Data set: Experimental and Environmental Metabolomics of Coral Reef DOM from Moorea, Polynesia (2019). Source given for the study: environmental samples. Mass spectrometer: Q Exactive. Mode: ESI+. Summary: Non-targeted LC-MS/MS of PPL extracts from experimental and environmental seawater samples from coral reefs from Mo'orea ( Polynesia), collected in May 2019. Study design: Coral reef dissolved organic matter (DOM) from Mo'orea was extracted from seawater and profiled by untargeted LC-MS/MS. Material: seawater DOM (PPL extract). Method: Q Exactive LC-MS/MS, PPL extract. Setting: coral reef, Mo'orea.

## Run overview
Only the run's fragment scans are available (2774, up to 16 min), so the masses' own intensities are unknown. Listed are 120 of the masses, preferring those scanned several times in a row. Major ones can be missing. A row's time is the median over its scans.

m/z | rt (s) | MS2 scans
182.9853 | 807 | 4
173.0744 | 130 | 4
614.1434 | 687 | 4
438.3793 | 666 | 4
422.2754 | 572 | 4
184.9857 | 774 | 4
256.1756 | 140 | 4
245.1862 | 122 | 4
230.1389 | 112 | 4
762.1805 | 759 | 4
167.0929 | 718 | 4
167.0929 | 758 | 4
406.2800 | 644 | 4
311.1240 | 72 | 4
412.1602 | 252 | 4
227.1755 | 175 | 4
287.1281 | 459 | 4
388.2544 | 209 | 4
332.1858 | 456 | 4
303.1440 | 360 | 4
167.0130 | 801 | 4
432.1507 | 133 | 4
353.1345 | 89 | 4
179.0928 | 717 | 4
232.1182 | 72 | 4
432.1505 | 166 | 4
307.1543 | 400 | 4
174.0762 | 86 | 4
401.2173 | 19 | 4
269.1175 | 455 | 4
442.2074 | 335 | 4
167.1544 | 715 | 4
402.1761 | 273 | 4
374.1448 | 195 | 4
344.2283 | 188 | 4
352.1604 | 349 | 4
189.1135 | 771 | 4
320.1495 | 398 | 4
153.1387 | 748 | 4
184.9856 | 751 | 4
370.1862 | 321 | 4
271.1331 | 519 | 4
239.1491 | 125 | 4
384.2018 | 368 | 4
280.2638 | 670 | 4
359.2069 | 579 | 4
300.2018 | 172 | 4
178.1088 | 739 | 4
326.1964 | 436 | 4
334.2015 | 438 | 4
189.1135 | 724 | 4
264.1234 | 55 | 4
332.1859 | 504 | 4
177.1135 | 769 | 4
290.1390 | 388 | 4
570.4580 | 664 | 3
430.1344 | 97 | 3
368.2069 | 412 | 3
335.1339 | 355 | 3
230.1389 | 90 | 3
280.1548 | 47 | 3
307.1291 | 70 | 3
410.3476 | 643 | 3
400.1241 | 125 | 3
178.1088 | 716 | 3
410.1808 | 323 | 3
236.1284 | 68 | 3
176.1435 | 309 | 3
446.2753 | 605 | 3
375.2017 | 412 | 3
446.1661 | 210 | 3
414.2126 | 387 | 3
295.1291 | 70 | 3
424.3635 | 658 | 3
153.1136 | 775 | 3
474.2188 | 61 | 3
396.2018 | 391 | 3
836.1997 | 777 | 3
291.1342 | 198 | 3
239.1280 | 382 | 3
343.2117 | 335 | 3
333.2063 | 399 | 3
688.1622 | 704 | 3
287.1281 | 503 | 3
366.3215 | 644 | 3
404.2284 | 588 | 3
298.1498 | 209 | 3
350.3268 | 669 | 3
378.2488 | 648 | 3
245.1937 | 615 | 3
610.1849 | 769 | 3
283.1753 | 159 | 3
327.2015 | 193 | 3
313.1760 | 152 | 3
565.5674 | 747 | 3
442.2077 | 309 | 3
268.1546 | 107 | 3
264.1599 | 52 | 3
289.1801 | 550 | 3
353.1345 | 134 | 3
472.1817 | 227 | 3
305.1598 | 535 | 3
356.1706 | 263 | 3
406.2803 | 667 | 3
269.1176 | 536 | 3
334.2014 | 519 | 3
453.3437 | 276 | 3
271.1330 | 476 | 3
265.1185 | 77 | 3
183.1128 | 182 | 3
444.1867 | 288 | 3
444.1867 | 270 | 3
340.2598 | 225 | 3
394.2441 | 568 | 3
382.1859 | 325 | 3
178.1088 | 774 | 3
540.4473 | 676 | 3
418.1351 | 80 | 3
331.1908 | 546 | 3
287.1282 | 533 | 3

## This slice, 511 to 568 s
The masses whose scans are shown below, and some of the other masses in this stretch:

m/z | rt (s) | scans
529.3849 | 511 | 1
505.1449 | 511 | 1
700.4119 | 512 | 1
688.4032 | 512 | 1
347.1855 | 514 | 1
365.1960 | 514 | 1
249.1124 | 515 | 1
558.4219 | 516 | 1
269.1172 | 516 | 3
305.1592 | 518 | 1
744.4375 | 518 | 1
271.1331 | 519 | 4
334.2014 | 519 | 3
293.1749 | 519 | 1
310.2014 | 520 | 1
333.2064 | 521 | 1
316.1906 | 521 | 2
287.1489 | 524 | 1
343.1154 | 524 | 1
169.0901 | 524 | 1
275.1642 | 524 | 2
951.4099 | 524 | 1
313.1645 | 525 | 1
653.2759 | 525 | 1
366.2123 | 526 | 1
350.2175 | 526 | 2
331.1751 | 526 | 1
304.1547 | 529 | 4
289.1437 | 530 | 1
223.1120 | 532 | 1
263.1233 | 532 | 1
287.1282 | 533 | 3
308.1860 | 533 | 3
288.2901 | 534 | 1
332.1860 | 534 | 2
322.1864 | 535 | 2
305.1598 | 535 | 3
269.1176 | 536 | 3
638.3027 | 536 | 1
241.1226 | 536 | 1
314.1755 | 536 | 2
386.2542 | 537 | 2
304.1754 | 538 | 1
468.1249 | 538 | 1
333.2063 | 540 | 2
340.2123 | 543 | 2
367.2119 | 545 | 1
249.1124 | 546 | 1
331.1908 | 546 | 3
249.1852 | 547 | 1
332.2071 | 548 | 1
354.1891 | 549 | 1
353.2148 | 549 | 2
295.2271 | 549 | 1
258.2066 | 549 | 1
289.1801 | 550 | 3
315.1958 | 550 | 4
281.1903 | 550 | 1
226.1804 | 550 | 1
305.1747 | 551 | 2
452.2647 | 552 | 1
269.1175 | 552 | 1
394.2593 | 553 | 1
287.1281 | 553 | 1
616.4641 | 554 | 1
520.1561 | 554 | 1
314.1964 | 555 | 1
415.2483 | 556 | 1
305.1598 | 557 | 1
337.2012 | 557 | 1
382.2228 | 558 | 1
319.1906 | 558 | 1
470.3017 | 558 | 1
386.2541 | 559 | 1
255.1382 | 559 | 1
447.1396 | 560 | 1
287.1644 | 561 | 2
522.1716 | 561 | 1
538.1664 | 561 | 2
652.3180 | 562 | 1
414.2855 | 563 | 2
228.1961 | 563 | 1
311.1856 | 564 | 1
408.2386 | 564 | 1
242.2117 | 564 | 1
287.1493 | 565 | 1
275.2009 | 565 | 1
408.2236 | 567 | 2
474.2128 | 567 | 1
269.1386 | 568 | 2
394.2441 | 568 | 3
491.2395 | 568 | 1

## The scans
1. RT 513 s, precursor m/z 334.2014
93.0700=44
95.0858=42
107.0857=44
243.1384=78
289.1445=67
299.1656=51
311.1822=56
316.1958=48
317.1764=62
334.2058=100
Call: Losses from the precursor: H2O + NH3 to 299.1656, C2H7N to 289.1445, C3H9NO2 to 243.1384. Fragments with one fitting formula: 107.0857 C8H11+, 95.0858 C7H11+, 93.0700 C7H9+. Formula: undetermined. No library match.

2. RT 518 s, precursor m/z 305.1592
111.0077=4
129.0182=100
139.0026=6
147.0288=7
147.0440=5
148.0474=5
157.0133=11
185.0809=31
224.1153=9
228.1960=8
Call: Tentatively 5-butoxy-3-butoxycarbonyl-3-hydroxy-5-oxopentanoic acid, CCCCOC(=O)CC(O)(CC(=O)O)C(=O)OCCCC or a related isomer (C14H24O7, [M+H]+).
Ranked candidates for C14H24O7 [M+H]+:
  5-butoxy-3-butoxycarbonyl-3-hydroxy-5-oxopentanoic acid, CCCCOC(=O)CC(O)(CC(=O)O)C(=O)OCCCC: 0.31
  1,3-Dibutyl citrate, CCCCOC(=O)CC(O)(CC(=O)OCCCC)C(=O)O: 0.22
  CCCCOC(=O)CC(O)(CC(=O)OCC)C(=O)OCC: 0.03
  something else: 0.44
Peak formulas, by exact mass:
  m/z 129.0182 C5H5O4+ loss of C9H20O3
  m/z 147.0288 C5H7O5+ loss of C9H18O2
  m/z 147.0440 C9H7O2+
  m/z 157.0133 C6H5O5+
  m/z 185.0809 C9H13O4+ loss of C5H12O3

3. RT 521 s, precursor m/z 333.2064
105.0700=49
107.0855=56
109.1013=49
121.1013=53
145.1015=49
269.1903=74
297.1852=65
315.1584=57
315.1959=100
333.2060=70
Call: Ion C20H29O4+, likely [M+H]+ of C20H28O4; structure open.
Ranked candidates for C20H28O4 [M+H]+:
  CC(C)(O)c1ccc2c(c1)C(O)CC1C(C)(C(=O)O)CCCC21C: 0.10
  something else: 0.90
Peak formulas, by exact mass:
  m/z 105.0700 C8H9+
  m/z 107.0855 C8H11+
  m/z 109.1013 C8H13+
  m/z 121.1013 C9H13+
  m/z 145.1015 C11H13+ loss of C9H16O4
  m/z 269.1903 C19H25O+ loss of CH2O2 + H2O
  m/z 297.1852 C20H25O2+ loss of 2 H2O
  m/z 315.1959 C20H27O3+ loss of H2O
  m/z 333.2060 C20H29O4+ (precursor)

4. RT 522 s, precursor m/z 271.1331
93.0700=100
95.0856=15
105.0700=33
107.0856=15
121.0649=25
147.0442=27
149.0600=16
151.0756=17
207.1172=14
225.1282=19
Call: The ion is C17H19O3+.
Peak formulas, by exact mass:
  m/z 93.0700 C7H9+ loss of C10H10O3
  m/z 95.0856 C7H11+ loss of C10H8O3
  m/z 105.0700 C8H9+ loss of C9H10O3
  m/z 107.0856 C8H11+ loss of C9H8O3
  m/z 121.0649 C8H9O+ loss of C9H10O2
  m/z 147.0442 C9H7O2+ loss of C8H12O
  m/z 149.0600 C9H9O2+ loss of C8H10O
  m/z 151.0756 C9H11O2+ loss of C8H8O
  m/z 207.1172 C16H15+ loss of CH2O2 + H2O
  m/z 225.1282 C16H17O+ loss of CH2O2

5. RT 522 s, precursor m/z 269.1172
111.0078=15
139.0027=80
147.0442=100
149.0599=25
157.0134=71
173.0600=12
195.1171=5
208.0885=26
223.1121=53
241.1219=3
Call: The ion is C17H17O3+.
Peak formulas, by exact mass:
  m/z 111.0078 C5H3O3+ loss of C12H14
  m/z 147.0442 C9H7O2+ loss of C8H10O
  m/z 149.0599 C9H9O2+ loss of C8H8O
  m/z 173.0600 C11H9O2+ loss of C6H8O
  m/z 195.1171 C15H15+ loss of C2H2O3
  m/z 208.0885 C15H12O+•
  m/z 223.1121 C16H15O+ loss of CH2O2

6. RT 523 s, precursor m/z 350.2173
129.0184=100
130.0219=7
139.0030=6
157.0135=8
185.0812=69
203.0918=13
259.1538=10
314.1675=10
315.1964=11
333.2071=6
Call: Ion C16H32NO7+, likely [M+NH4]+ of C16H28O7; structure open. Class: Carboxylic acids and derivatives.
Peak formulas, by exact mass:
  m/z 129.0184 C5H5O4+
  m/z 157.0135 C6H5O5+
  m/z 185.0812 C9H13O4+
  m/z 203.0918 C9H15O5+ loss of C7H17NO2
  m/z 259.1538 C13H23O5+ loss of C3H9NO2

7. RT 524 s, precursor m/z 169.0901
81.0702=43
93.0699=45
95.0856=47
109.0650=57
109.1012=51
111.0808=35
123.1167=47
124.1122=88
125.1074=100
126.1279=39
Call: Fragments with one fitting formula: 124.1122 C8H14N+, 123.1167 C9H15+, 109.1012 C8H13+, 95.0856 C7H11+, 93.0699 C7H9+. Formula: undetermined. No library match.

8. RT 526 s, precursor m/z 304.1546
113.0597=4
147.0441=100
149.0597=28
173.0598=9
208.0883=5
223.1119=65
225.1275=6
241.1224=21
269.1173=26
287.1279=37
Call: Ion C17H22NO4+, likely [M+NH4]+ of C17H18O4; structure open.
Peak formulas, by exact mass:
  m/z 147.0441 C9H7O2+ loss of C8H15NO2
  m/z 149.0597 C9H9O2+ loss of C8H13NO2
  m/z 173.0598 C11H9O2+ loss of C6H13NO2
  m/z 223.1119 C16H15O+
  m/z 225.1275 C16H17O+ loss of CH5NO3
  m/z 241.1224 C16H17O2+ loss of CH5NO2
  m/z 269.1173 C17H17O3+ loss of H2O + NH3
  m/z 287.1279 C17H19O4+ loss of NH3

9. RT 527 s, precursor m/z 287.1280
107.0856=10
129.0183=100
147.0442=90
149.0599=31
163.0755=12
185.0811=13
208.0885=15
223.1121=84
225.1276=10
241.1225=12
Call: The ion is C17H19O4+. This scan alone may not settle the call.
Peak formulas, by exact mass:
  m/z 107.0856 C8H11+ loss of C9H8O4
  m/z 129.0183 C5H5O4+ loss of C12H14
  m/z 147.0442 C9H7O2+ loss of C8H12O2
  m/z 149.0599 C9H9O2+ loss of C8H10O2
  m/z 163.0755 C10H11O2+ loss of C7H8O2
  m/z 185.0811 C9H13O4+ loss of C8H6
  m/z 208.0885 C15H12O+•
  m/z 223.1121 C16H15O+ loss of CH2O2 + H2O
  m/z 225.1276 C16H17O+ loss of CH2O3
  m/z 241.1225 C16H17O2+ loss of CH2O2

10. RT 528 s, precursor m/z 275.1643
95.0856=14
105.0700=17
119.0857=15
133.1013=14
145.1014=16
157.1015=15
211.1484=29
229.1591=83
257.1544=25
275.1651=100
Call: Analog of Damsin (C=C1C(=O)OC2C1CCC(C)C1CCC(=O)C12C); mass difference +26.0157, +C2H2. That gives C17H22O3 ([M+H]+). Likely change: C2H2 more (two carbons and a double bond). The scaffold is a hypothesis.
Peak formulas, by exact mass:
  m/z 95.0856 C7H11+ loss of C10H12O3
  m/z 105.0700 C8H9+ loss of C9H14O3
  m/z 119.0857 C9H11+ loss of C8H12O3
  m/z 133.1013 C10H13+ loss of C7H10O3
  m/z 145.1014 C11H13+ loss of C6H10O3
  m/z 157.1015 C12H13+ loss of C5H10O3
  m/z 211.1484 C16H19+ loss of CH2O2 + H2O
  m/z 229.1591 C16H21O+ loss of CH2O2
  m/z 257.1544 C17H21O2+ loss of H2O
  m/z 275.1651 C17H23O3+ (precursor)

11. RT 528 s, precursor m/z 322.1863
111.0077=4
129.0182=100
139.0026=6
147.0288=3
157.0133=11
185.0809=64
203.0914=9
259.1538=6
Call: Tentatively 1,3-Dibutyl citrate, CCCCOC(=O)CC(O)(CC(=O)OCCCC)C(=O)O or a related isomer (C14H24O7, [M+NH4]+). Class: Carboxylic acids and derivatives.
Ranked candidates for C14H24O7 [M+NH4]+:
  1,3-Dibutyl citrate, CCCCOC(=O)CC(O)(CC(=O)OCCCC)C(=O)O: 0.28
  5-butoxy-3-butoxycarbonyl-3-hydroxy-5-oxopentanoic acid, CCCCOC(=O)CC(O)(CC(=O)O)C(=O)OCCCC: 0.09
  something else: 0.63
Peak formulas, by exact mass:
  m/z 111.0077 C5H3O3+
  m/z 129.0182 C5H5O4+
  m/z 157.0133 C6H5O5+
  m/z 203.0914 C9H15O5+ loss of C5H13NO2
  m/z 259.1538 C13H23O5+ loss of CH5NO2

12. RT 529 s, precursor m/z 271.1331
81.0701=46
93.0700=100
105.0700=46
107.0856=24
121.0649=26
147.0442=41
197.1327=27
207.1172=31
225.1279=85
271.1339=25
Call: The ion is C17H19O3+.
Peak formulas, by exact mass:
  m/z 81.0701 C6H9+ loss of C11H10O3
  m/z 93.0700 C7H9+ loss of C10H10O3
  m/z 105.0700 C8H9+ loss of C9H10O3
  m/z 107.0856 C8H11+ loss of C9H8O3
  m/z 121.0649 C8H9O+ loss of C9H10O2
  m/z 147.0442 C9H7O2+ loss of C8H12O
  m/z 197.1327 C15H17+ loss of C2H2O3
  m/z 207.1172 C16H15+ loss of CH2O2 + H2O
  m/z 225.1279 C16H17O+ loss of CH2O2
  m/z 271.1339 C17H19O3+ (precursor)

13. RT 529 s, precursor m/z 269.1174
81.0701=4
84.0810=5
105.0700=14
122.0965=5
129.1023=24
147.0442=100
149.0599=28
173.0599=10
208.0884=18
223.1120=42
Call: Level 4: C17H17O3+.
Peak formulas, by exact mass:
  m/z 81.0701 C6H9+ loss of C11H8O3
  m/z 105.0700 C8H9+ loss of C9H8O3
  m/z 147.0442 C9H7O2+ loss of C8H10O
  m/z 149.0599 C9H9O2+ loss of C8H8O
  m/z 173.0599 C11H9O2+ loss of C6H8O
  m/z 208.0884 C15H12O+•
  m/z 223.1120 C16H15O+ loss of CH2O2

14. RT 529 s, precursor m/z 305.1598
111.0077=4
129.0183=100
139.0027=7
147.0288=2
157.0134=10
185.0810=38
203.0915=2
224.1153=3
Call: Elutes with scan 11, and the two masses fit one molecule, C14H24O7, as [M+NH4]+ there and [M+H]+ here. Going by this scan only: Tentatively 5-butoxy-3-butoxycarbonyl-3-hydroxy-5-oxopentanoic acid, CCCCOC(=O)CC(O)(CC(=O)O)C(=O)OCCCC or a related isomer (C14H24O7, [M+H]+). Class: Carboxylic acids and derivatives.
Ranked candidates for C14H24O7 [M+H]+:
  5-butoxy-3-butoxycarbonyl-3-hydroxy-5-oxopentanoic acid, CCCCOC(=O)CC(O)(CC(=O)O)C(=O)OCCCC: 0.31
  1,3-Dibutyl citrate, CCCCOC(=O)CC(O)(CC(=O)OCCCC)C(=O)O: 0.22
  CCCCOC(=O)CC(O)(CC(=O)OCC)C(=O)OCC: 0.03
  something else: 0.44
Peak formulas, by exact mass:
  m/z 129.0183 C5H5O4+ loss of C9H20O3
  m/z 157.0134 C6H5O5+
  m/z 185.0810 C9H13O4+ loss of C5H12O3

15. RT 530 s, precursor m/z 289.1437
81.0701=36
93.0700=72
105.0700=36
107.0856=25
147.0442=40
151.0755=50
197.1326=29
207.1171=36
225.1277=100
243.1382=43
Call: The ion is C17H21O4+.
Peak formulas, by exact mass:
  m/z 81.0701 C6H9+
  m/z 93.0700 C7H9+ loss of C10H12O4
  m/z 105.0700 C8H9+ loss of C9H12O4
  m/z 107.0856 C8H11+ loss of C9H10O4
  m/z 147.0442 C9H7O2+ loss of C8H14O2
  m/z 151.0755 C9H11O2+ loss of C8H10O2
  m/z 197.1326 C15H17+ loss of C2H4O4
  m/z 207.1171 C16H15+
  m/z 225.1277 C16H17O+ loss of CH2O2 + H2O
  m/z 243.1382 C16H19O2+ loss of CH2O2

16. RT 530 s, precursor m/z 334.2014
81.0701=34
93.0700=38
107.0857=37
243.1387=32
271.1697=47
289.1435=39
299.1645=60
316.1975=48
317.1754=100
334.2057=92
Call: Losses from the precursor: NH3 to 317.1754, H2O + NH3 to 299.1645, C2H7N to 289.1435, C3H9NO2 to 243.1387. Fragments with one fitting formula: 107.0857 C8H11+, 93.0700 C7H9+, 81.0701 C6H9+. Formula: undetermined. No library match.

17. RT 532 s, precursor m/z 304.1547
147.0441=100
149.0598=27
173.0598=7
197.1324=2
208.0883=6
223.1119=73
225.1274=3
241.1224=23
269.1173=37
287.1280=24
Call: The ion is C17H22NO4+.
Peak formulas, by exact mass:
  m/z 147.0441 C9H7O2+ loss of C8H15NO2
  m/z 149.0598 C9H9O2+ loss of C8H13NO2
  m/z 173.0598 C11H9O2+ loss of C6H13NO2
  m/z 223.1119 C16H15O+
  m/z 241.1224 C16H17O2+ loss of CH5NO2
  m/z 269.1173 C17H17O3+ loss of H2O + NH3
  m/z 287.1280 C17H19O4+ loss of NH3

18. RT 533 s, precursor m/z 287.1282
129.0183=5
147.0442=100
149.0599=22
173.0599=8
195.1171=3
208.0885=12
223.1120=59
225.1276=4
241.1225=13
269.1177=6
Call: Tentative composition C17H19O4+. May be an in-source fragment.
Peak formulas, by exact mass:
  m/z 129.0183 C5H5O4+ loss of C12H14
  m/z 147.0442 C9H7O2+ loss of C8H12O2
  m/z 149.0599 C9H9O2+ loss of C8H10O2
  m/z 173.0599 C11H9O2+ loss of C6H10O2
  m/z 208.0885 C15H12O+•
  m/z 223.1120 C16H15O+ loss of CH2O2 + H2O
  m/z 241.1225 C16H17O2+ loss of CH2O2
  m/z 269.1177 C17H17O3+ loss of H2O

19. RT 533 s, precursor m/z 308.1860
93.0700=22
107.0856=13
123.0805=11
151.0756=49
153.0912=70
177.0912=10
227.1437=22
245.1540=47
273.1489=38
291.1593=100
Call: Ion C17H26NO4+, likely [M+NH4]+ of C17H22O4; structure open.
Peak formulas, by exact mass:
  m/z 93.0700 C7H9+
  m/z 107.0856 C8H11+
  m/z 123.0805 C8H11O+ loss of C9H15NO3
  m/z 151.0756 C9H11O2+ loss of C8H15NO2
  m/z 153.0912 C9H13O2+ loss of C8H13NO2
  m/z 177.0912 C11H13O2+ loss of C6H13NO2
  m/z 227.1437 C16H19O+
  m/z 245.1540 C16H21O2+ loss of CH5NO2
  m/z 273.1489 C17H21O3+ loss of H2O + NH3
  m/z 291.1593 C17H23O4+ loss of NH3

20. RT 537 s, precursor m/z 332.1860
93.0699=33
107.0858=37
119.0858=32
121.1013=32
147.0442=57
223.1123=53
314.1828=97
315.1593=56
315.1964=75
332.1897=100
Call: Losses from the precursor: NH3 to 315.1593. Fragments with one fitting formula: 121.1013 C9H13+, 119.0858 C9H11+, 107.0858 C8H11+, 93.0699 C7H9+. Formula: undetermined. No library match.

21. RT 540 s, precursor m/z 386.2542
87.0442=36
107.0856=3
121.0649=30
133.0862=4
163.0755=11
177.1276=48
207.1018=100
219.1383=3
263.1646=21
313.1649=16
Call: Likely Cc1cc(CCC(=O)OCCOCCOCCO)cc(C(C)(C)C)c1O (C20H32O6, [M+NH4]+). Class: Benzene and substituted derivatives.
Ranked candidates for C20H32O6 [M+NH4]+:
  Cc1cc(CCC(=O)OCCOCCOCCO)cc(C(C)(C)C)c1O: 0.79
  something else: 0.21
Peak formulas, by exact mass:
  m/z 87.0442 C4H7O2+
  m/z 121.0649 C8H9O+
  m/z 163.0755 C10H11O2+
  m/z 177.1276 C12H17O+ from *Cc1cc(C)c(O)c(C(C)(C)C)c1
  m/z 207.1018 C12H15O3+
  m/z 313.1649 C16H25O6+ from *c1cc(CCC(=O)OCCOCCOCCO)cc(C)c1O

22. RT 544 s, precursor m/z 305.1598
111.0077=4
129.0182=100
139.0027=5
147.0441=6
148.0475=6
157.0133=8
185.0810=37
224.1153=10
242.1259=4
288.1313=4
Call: This mass peaks at the same time as that of scan 11, and the two masses fit one molecule, C14H24O7, as [M+NH4]+ there and [M+H]+ here. Without that clue: Tentatively 5-butoxy-3-butoxycarbonyl-3-hydroxy-5-oxopentanoic acid, CCCCOC(=O)CC(O)(CC(=O)O)C(=O)OCCCC or a related isomer (C14H24O7, [M+H]+). Class: Carboxylic acids and derivatives.
Ranked candidates for C14H24O7 [M+H]+:
  5-butoxy-3-butoxycarbonyl-3-hydroxy-5-oxopentanoic acid, CCCCOC(=O)CC(O)(CC(=O)O)C(=O)OCCCC: 0.30
  1,3-Dibutyl citrate, CCCCOC(=O)CC(O)(CC(=O)OCCCC)C(=O)O: 0.22
  CCCCOC(=O)CC(O)(CC(=O)OCC)C(=O)OCC: 0.03
  something else: 0.45
Peak formulas, by exact mass:
  m/z 129.0182 C5H5O4+ loss of C9H20O3
  m/z 147.0441 C9H7O2+
  m/z 157.0133 C6H5O5+
  m/z 185.0810 C9H13O4+ loss of C5H12O3

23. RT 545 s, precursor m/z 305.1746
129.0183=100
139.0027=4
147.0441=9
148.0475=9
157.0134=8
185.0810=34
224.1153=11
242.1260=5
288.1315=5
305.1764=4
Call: The ion is C18H25O4+. This scan alone may not settle the call.
Peak formulas, by exact mass:
  m/z 129.0183 C5H5O4+ loss of C13H20
  m/z 147.0441 C9H7O2+ loss of C9H18O2
  m/z 185.0810 C9H13O4+ loss of C9H12
  m/z 305.1764 C18H25O4+ (precursor)

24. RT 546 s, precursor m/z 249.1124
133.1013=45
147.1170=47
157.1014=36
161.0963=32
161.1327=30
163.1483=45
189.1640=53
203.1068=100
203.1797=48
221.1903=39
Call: Tentative composition C14H17O4+.
Peak formulas, by exact mass:
  m/z 133.1013 C10H13+ loss of C4H4O4
  m/z 147.1170 C11H15+ loss of C3H2O4
  m/z 157.1014 C12H13+ loss of C2H4O4
  m/z 161.0963 C11H13O+ loss of C3H4O3
  m/z 161.1327 C12H17+ loss of C2O4
  m/z 203.1068 C13H15O2+ loss of CH2O2

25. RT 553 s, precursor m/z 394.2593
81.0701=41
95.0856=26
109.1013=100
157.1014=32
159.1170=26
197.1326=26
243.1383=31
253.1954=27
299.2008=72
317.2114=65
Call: Ion C22H36NO5+, likely [M+NH4]+ of C22H32O5; structure open.
Peak formulas, by exact mass:
  m/z 81.0701 C6H9+
  m/z 95.0856 C7H11+
  m/z 109.1013 C8H13+
  m/z 157.1014 C12H13+
  m/z 159.1170 C12H15+
  m/z 197.1326 C15H17+
  m/z 253.1954 C19H25+
  m/z 299.2008 C20H27O2+
  m/z 317.2114 C20H29O3+ loss of C2H7NO2

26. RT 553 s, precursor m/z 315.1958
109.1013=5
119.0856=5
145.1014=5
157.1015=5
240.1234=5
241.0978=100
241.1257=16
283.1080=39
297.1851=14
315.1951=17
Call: The ion is C20H27O3+. Much of the strong signal is not assigned to this ion.

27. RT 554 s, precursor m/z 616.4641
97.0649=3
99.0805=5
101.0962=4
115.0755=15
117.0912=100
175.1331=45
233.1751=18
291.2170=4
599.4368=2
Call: PPG (10), CC(O)COC(C)COC(C)COC(C)COC(C)COC(C)COC(C)COC(C)COC(C)COC(C)CO or a close isomer (C30H62O11, [M+NH4]+).
Ranked candidates for C30H62O11 [M+NH4]+:
  PPG (10), CC(O)COC(C)COC(C)COC(C)COC(C)COC(C)COC(C)COC(C)COC(C)COC(C)CO: 0.48
  CC(O)COC(C)COC(C)COC(C)COC(C)COCC(C)OCC(C)OCC(C)OCC(C)OCC(C)O: 0.10
  something else: 0.42
Peak formulas, by exact mass:
  m/z 99.0805 C6H11O+
  m/z 101.0962 C6H13O+
  m/z 115.0755 C6H11O2+
  m/z 117.0912 C6H13O2+
  m/z 175.1331 C9H19O3+
  m/z 233.1751 C12H25O4+
  m/z 291.2170 C15H31O5+

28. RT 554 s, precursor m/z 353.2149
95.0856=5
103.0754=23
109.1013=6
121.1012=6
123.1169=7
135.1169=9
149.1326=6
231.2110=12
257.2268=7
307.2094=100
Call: Ion C20H33O3S+, likely [M+H]+ of C20H32O3S; structure open.
Peak formulas, by exact mass:
  m/z 95.0856 C7H11+
  m/z 103.0754 C5H11O2+
  m/z 109.1013 C8H13+
  m/z 121.1012 C9H13+
  m/z 123.1169 C9H15+
  m/z 135.1169 C10H15+
  m/z 149.1326 C11H17+
  m/z 231.2110 C17H27+ loss of C3H6O3S
  m/z 257.2268 C19H29+ loss of CH4O3S
  m/z 307.2094 C19H31OS+ loss of CH2O2

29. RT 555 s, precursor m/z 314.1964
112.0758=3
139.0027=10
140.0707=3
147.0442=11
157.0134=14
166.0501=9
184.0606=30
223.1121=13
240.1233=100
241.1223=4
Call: The ion is C16H28NO5+.
Peak formulas, by exact mass:
  m/z 147.0442 C9H7O2+
  m/z 157.0134 C6H5O5+ loss of C10H23N
  m/z 166.0501 C8H8NO3+
  m/z 184.0606 C8H10NO4+ loss of C8H18O
  m/z 240.1233 C12H18NO4+ loss of C4H10O

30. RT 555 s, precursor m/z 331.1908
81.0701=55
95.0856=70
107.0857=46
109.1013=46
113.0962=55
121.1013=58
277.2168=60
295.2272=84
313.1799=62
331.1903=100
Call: The ion is C20H27O4+.
Peak formulas, by exact mass:
  m/z 81.0701 C6H9+
  m/z 95.0856 C7H11+
  m/z 107.0857 C8H11+
  m/z 109.1013 C8H13+
  m/z 113.0962 C7H13O+
  m/z 121.1013 C9H13+
  m/z 313.1799 C20H25O3+ loss of H2O
  m/z 331.1903 C20H27O4+ (precursor)

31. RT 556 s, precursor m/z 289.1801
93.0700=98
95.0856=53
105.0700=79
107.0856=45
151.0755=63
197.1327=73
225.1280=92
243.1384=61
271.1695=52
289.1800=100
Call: The ion is C18H25O3+.
Peak formulas, by exact mass:
  m/z 93.0700 C7H9+ loss of C11H16O3
  m/z 95.0856 C7H11+ loss of C11H14O3
  m/z 105.0700 C8H9+ loss of C10H16O3
  m/z 107.0856 C8H11+ loss of C10H14O3
  m/z 151.0755 C9H11O2+ loss of C9H14O
  m/z 197.1327 C15H17+ loss of C3H8O3
  m/z 225.1280 C16H17O+
  m/z 243.1384 C16H19O2+ loss of C2H6O
  m/z 271.1695 C18H23O2+ loss of H2O
  m/z 289.1800 C18H25O3+ (precursor)

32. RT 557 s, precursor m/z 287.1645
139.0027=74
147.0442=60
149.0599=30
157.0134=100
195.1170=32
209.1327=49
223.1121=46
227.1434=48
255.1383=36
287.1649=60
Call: The ion is C18H23O3+.
Peak formulas, by exact mass:
  m/z 147.0442 C9H7O2+ loss of C9H16O
  m/z 149.0599 C9H9O2+ loss of C9H14O
  m/z 195.1170 C15H15+ loss of C3H8O3
  m/z 209.1327 C16H17+ loss of C2H6O3
  m/z 223.1121 C16H15O+
  m/z 227.1434 C16H19O+ loss of C2H4O2
  m/z 255.1383 C17H19O2+ loss of CH4O
  m/z 287.1649 C18H23O3+ (precursor)

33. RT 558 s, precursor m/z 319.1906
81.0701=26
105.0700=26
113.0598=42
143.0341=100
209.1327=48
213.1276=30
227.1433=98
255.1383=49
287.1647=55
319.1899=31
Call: The ion is C19H27O4+.
Peak formulas, by exact mass:
  m/z 81.0701 C6H9+
  m/z 105.0700 C8H9+
  m/z 113.0598 C6H9O2+
  m/z 143.0341 C6H7O4+ loss of C13H20
  m/z 209.1327 C16H17+
  m/z 213.1276 C15H17O+ loss of C4H10O3
  m/z 227.1433 C16H19O+ loss of C3H8O3
  m/z 255.1383 C17H19O2+
  m/z 287.1647 C18H23O3+ loss of CH4O
  m/z 319.1899 C19H27O4+ (precursor)

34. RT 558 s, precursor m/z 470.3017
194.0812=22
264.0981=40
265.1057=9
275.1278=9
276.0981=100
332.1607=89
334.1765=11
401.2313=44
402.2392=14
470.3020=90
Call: Losses from the precursor: C5H8 to 402.2392. Ranked ion formulas (unconfirmed): C27H40N3O4+ 0.48. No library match.

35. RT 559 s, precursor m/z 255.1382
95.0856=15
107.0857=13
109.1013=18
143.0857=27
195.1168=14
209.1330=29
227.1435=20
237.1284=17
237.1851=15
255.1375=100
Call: The ion is C17H19O2+.
Peak formulas, by exact mass:
  m/z 95.0856 C7H11+ loss of C10H8O2
  m/z 107.0857 C8H11+ loss of C9H8O2
  m/z 109.1013 C8H13+ loss of C9H6O2
  m/z 143.0857 C11H11+ loss of C6H8O2
  m/z 195.1168 C15H15+ loss of C2H4O2
  m/z 209.1330 C16H17+ loss of CH2O2
  m/z 227.1435 C16H19O+ loss of CO
  m/z 237.1284 C17H17O+ loss of H2O
  m/z 255.1375 C17H19O2+ (precursor)

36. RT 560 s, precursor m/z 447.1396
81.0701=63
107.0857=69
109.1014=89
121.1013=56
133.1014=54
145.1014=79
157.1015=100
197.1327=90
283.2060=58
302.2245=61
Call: Fragments with one fitting formula: 157.1015 C12H13+, 145.1014 C11H13+, 133.1014 C10H13+, 121.1013 C9H13+, 109.1014 C8H13+, 107.0857 C8H11+, 81.0701 C6H9+. Ranked ion formulas (unconfirmed): C21H28BrN4O2+ 0.43; C21H23N2O9+ 0.27. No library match.

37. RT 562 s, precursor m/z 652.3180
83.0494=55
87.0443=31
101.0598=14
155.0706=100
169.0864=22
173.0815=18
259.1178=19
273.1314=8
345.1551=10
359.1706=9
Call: Ion C29H50NO15+, likely [M+NH4]+ of C29H46O15; structure open. Class: Carboxylic acids and derivatives.
Peak formulas, by exact mass:
  m/z 83.0494 C5H7O+
  m/z 87.0443 C4H7O2+
  m/z 101.0598 C5H9O2+
  m/z 155.0706 C8H11O3+
  m/z 169.0864 C9H13O3+
  m/z 173.0815 C8H13O4+
  m/z 259.1178 C12H19O6+
  m/z 345.1551 C16H25O8+
  m/z 359.1706 C17H27O8+

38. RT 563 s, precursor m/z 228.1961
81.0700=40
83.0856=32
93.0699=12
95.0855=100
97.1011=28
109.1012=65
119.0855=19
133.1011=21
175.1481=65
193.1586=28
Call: The ion is C13H26NO2+. Class: Fatty Acyls.
Peak formulas, by exact mass:
  m/z 81.0700 C6H9+ loss of C7H17NO2
  m/z 83.0856 C6H11+ loss of C7H15NO2
  m/z 93.0699 C7H9+
  m/z 95.0855 C7H11+ loss of C6H15NO2
  m/z 97.1011 C7H13+ loss of C6H13NO2
  m/z 109.1012 C8H13+ loss of C5H13NO2
  m/z 119.0855 C9H11+
  m/z 133.1011 C10H13+
  m/z 175.1481 C13H19+ loss of 2 H2O + NH3
  m/z 193.1586 C13H21O+ loss of H2O + NH3

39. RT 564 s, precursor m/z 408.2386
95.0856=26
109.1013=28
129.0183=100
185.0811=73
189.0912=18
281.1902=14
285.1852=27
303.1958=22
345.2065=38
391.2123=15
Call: Ion C22H34NO6+, likely [M+NH4]+ of C22H30O6; structure open.
Peak formulas, by exact mass:
  m/z 95.0856 C7H11+
  m/z 109.1013 C8H13+
  m/z 129.0183 C5H5O4+
  m/z 185.0811 C9H13O4+
  m/z 189.0912 C12H13O2+
  m/z 281.1902 C20H25O+
  m/z 285.1852 C19H25O2+ loss of C3H9NO4
  m/z 303.1958 C19H27O3+ loss of C3H7NO3
  m/z 345.2065 C21H29O4+ loss of CH5NO2
  m/z 391.2123 C22H31O6+ loss of NH3

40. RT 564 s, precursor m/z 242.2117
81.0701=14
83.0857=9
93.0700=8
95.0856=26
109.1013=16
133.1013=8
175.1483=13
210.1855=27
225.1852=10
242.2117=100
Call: The ion is C14H28NO2+.
Peak formulas, by exact mass:
  m/z 81.0701 C6H9+ loss of C8H19NO2
  m/z 83.0857 C6H11+ loss of C8H17NO2
  m/z 93.0700 C7H9+
  m/z 95.0856 C7H11+ loss of C7H17NO2
  m/z 109.1013 C8H13+ loss of C6H15NO2
  m/z 133.1013 C10H13+
  m/z 175.1483 C13H19+
  m/z 210.1855 C13H24NO+ loss of CH4O
  m/z 225.1852 C14H25O2+ loss of NH3
  m/z 242.2117 C14H28NO2+ (precursor)

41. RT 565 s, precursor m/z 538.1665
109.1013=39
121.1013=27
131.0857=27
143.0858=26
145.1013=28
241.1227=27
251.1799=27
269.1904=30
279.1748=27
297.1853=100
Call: Fragments with one fitting formula: 145.1013 C11H13+, 143.0858 C11H11+, 131.0857 C10H11+, 121.1013 C9H13+, 109.1013 C8H13+. Formula: undetermined. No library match.

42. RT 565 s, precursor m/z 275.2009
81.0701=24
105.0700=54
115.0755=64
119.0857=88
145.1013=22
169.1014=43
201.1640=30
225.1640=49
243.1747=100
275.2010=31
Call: The ion is C18H27O2+.
Peak formulas, by exact mass:
  m/z 81.0701 C6H9+ loss of C12H18O2
  m/z 105.0700 C8H9+ loss of C10H18O2
  m/z 115.0755 C6H11O2+ loss of C12H16
  m/z 119.0857 C9H11+ loss of C9H16O2
  m/z 145.1013 C11H13+ loss of C7H14O2
  m/z 201.1640 C15H21+ loss of C3H6O2
  m/z 225.1640 C17H21+
  m/z 243.1747 C17H23O+ loss of CH4O
  m/z 275.2010 C18H27O2+ (precursor)

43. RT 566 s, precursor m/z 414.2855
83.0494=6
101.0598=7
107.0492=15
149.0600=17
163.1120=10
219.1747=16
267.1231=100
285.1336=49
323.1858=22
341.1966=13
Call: The ion is C22H40NO6+. Much of the strong signal is not assigned to this ion.

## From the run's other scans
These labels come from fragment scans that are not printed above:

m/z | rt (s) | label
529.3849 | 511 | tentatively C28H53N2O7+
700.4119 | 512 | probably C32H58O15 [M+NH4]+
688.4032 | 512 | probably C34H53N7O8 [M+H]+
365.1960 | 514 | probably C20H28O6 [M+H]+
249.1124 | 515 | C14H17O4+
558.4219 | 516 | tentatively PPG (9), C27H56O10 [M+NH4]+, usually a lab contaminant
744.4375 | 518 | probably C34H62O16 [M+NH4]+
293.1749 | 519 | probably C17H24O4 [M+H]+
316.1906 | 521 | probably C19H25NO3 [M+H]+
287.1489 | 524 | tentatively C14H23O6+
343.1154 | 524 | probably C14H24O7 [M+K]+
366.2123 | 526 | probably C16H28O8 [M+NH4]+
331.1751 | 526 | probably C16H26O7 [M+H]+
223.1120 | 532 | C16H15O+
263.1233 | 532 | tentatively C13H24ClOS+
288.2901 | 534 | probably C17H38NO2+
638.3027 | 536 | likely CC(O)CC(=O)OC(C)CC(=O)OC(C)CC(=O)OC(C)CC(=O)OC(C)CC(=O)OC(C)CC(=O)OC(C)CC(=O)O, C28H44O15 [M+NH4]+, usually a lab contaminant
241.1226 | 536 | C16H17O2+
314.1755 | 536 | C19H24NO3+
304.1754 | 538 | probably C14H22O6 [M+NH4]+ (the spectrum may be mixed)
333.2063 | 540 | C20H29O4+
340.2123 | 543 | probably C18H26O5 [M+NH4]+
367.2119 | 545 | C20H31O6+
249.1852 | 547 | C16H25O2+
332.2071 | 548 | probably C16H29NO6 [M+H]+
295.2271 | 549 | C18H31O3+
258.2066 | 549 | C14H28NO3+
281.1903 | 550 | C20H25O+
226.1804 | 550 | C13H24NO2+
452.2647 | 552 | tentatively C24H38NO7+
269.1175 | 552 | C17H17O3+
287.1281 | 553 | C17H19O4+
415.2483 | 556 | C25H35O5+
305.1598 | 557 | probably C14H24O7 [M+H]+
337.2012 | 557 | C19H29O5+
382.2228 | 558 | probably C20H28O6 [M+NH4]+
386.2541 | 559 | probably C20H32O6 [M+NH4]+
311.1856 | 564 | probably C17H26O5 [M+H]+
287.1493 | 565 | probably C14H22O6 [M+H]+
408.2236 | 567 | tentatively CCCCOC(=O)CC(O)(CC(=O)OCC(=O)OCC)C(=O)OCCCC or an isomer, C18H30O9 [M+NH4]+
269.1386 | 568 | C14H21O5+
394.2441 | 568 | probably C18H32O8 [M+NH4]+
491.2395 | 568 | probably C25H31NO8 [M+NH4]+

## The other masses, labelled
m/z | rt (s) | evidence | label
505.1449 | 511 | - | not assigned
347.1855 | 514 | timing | probably [M+H-H2O]+ of the molecule that gives 365.1960 (C20H28O6)
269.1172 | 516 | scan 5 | C17H17O3+
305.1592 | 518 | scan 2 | tentatively 5-butoxy-3-butoxycarbonyl-3-hydroxy-5-oxopentanoic acid or an isomer, C14H24O7 [M+H]+
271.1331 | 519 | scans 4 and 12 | C17H19O3+
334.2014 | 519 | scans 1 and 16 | not assigned
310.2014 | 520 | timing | probably [M+NH4]+ of the molecule that gives 293.1749 (C17H24O4)
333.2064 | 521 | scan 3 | probably C20H28O4 [M+H]+
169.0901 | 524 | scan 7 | not assigned
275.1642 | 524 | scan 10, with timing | probably [M+H-H2O]+ of the molecule that gives 293.1749 (C17H24O4)
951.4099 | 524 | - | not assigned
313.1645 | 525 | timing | probably [M+H-H2O]+ of the molecule that gives 331.1751 (C16H26O7)
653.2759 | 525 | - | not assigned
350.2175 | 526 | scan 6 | probably C16H28O7 [M+NH4]+
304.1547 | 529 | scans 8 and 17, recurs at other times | probably C17H18O4 [M+NH4]+ (perhaps background, or a peak's tail)
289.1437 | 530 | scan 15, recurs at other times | C17H21O4+ (perhaps background, or a peak's tail)
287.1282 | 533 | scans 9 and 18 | probably C17H19O4+
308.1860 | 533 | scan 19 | probably C17H22O4 [M+NH4]+
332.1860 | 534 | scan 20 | not assigned
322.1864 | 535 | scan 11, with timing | tentatively 1,3-Dibutyl citrate or an isomer, C14H24O7 [M+NH4]+, usually a lab contaminant, though it may just be [M+NH4]+ of the molecule that gives 305.1598 (C14H24O7)
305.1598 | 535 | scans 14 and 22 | tentatively 5-butoxy-3-butoxycarbonyl-3-hydroxy-5-oxopentanoic acid or an isomer, C14H24O7 [M+H]+
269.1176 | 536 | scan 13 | C17H17O3+
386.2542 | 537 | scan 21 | likely Cc1cc(CCC(=O)OCCOCCOCCO)cc(C(C)(C)C)c1O, C20H32O6 [M+NH4]+, usually a lab contaminant
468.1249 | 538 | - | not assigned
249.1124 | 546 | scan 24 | tentatively C14H17O4+
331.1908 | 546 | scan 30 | C20H27O4+
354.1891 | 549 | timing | probably [M+Na]+ of the molecule that gives 332.2071 (C16H29NO6)
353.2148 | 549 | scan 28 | probably C20H32O3S [M+H]+
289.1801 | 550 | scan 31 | C18H25O3+
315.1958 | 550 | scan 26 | probably C20H27O3+ (the spectrum may be mixed)
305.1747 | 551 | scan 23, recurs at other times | probably C18H25O4+ (perhaps background, or a peak's tail)
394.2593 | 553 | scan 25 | probably C22H32O5 [M+NH4]+
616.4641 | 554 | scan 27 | PPG (10) or an isomer, C30H62O11 [M+NH4]+, usually a lab contaminant
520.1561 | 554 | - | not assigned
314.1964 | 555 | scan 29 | C16H28NO5+
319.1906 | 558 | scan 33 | C19H27O4+
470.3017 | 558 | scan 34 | not assigned
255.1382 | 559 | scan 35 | C17H19O2+
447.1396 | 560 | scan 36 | not assigned
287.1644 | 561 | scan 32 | C18H23O3+
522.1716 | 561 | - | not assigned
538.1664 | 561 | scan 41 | not assigned
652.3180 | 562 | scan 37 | probably C29H46O15 [M+NH4]+
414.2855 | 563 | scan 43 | probably C22H40NO6+ (the spectrum may be mixed)
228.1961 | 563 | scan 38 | C13H26NO2+
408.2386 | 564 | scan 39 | probably C22H30O6 [M+NH4]+
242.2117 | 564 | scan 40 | C14H28NO2+
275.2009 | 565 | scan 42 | C18H27O2+
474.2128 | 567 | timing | probably [M+H]+ of the molecule that gives 491.2395 (C25H31NO8)

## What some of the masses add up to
- At 514 s, 2 masses probably come from one molecule, C20H28O6: 365.1960 [M+H]+ and 347.1855 [M+H-H2O]+.
- At 519 s, 3 masses probably come from one molecule, C17H24O4: 293.1749 [M+H]+, 310.2014 [M+NH4]+ and 275.1642 [M+H-H2O]+.
- At 526 s, 2 masses probably come from one molecule, C16H26O7: 331.1751 [M+H]+ and 313.1645 [M+H-H2O]+.
- At 548 s, 2 masses probably come from one molecule, C16H29NO6: 332.2071 [M+H]+ and 354.1891 [M+Na]+.
- At 568 s, 2 masses probably come from one molecule, C25H31NO8: 491.2395 [M+NH4]+ and 474.2128 [M+H]+.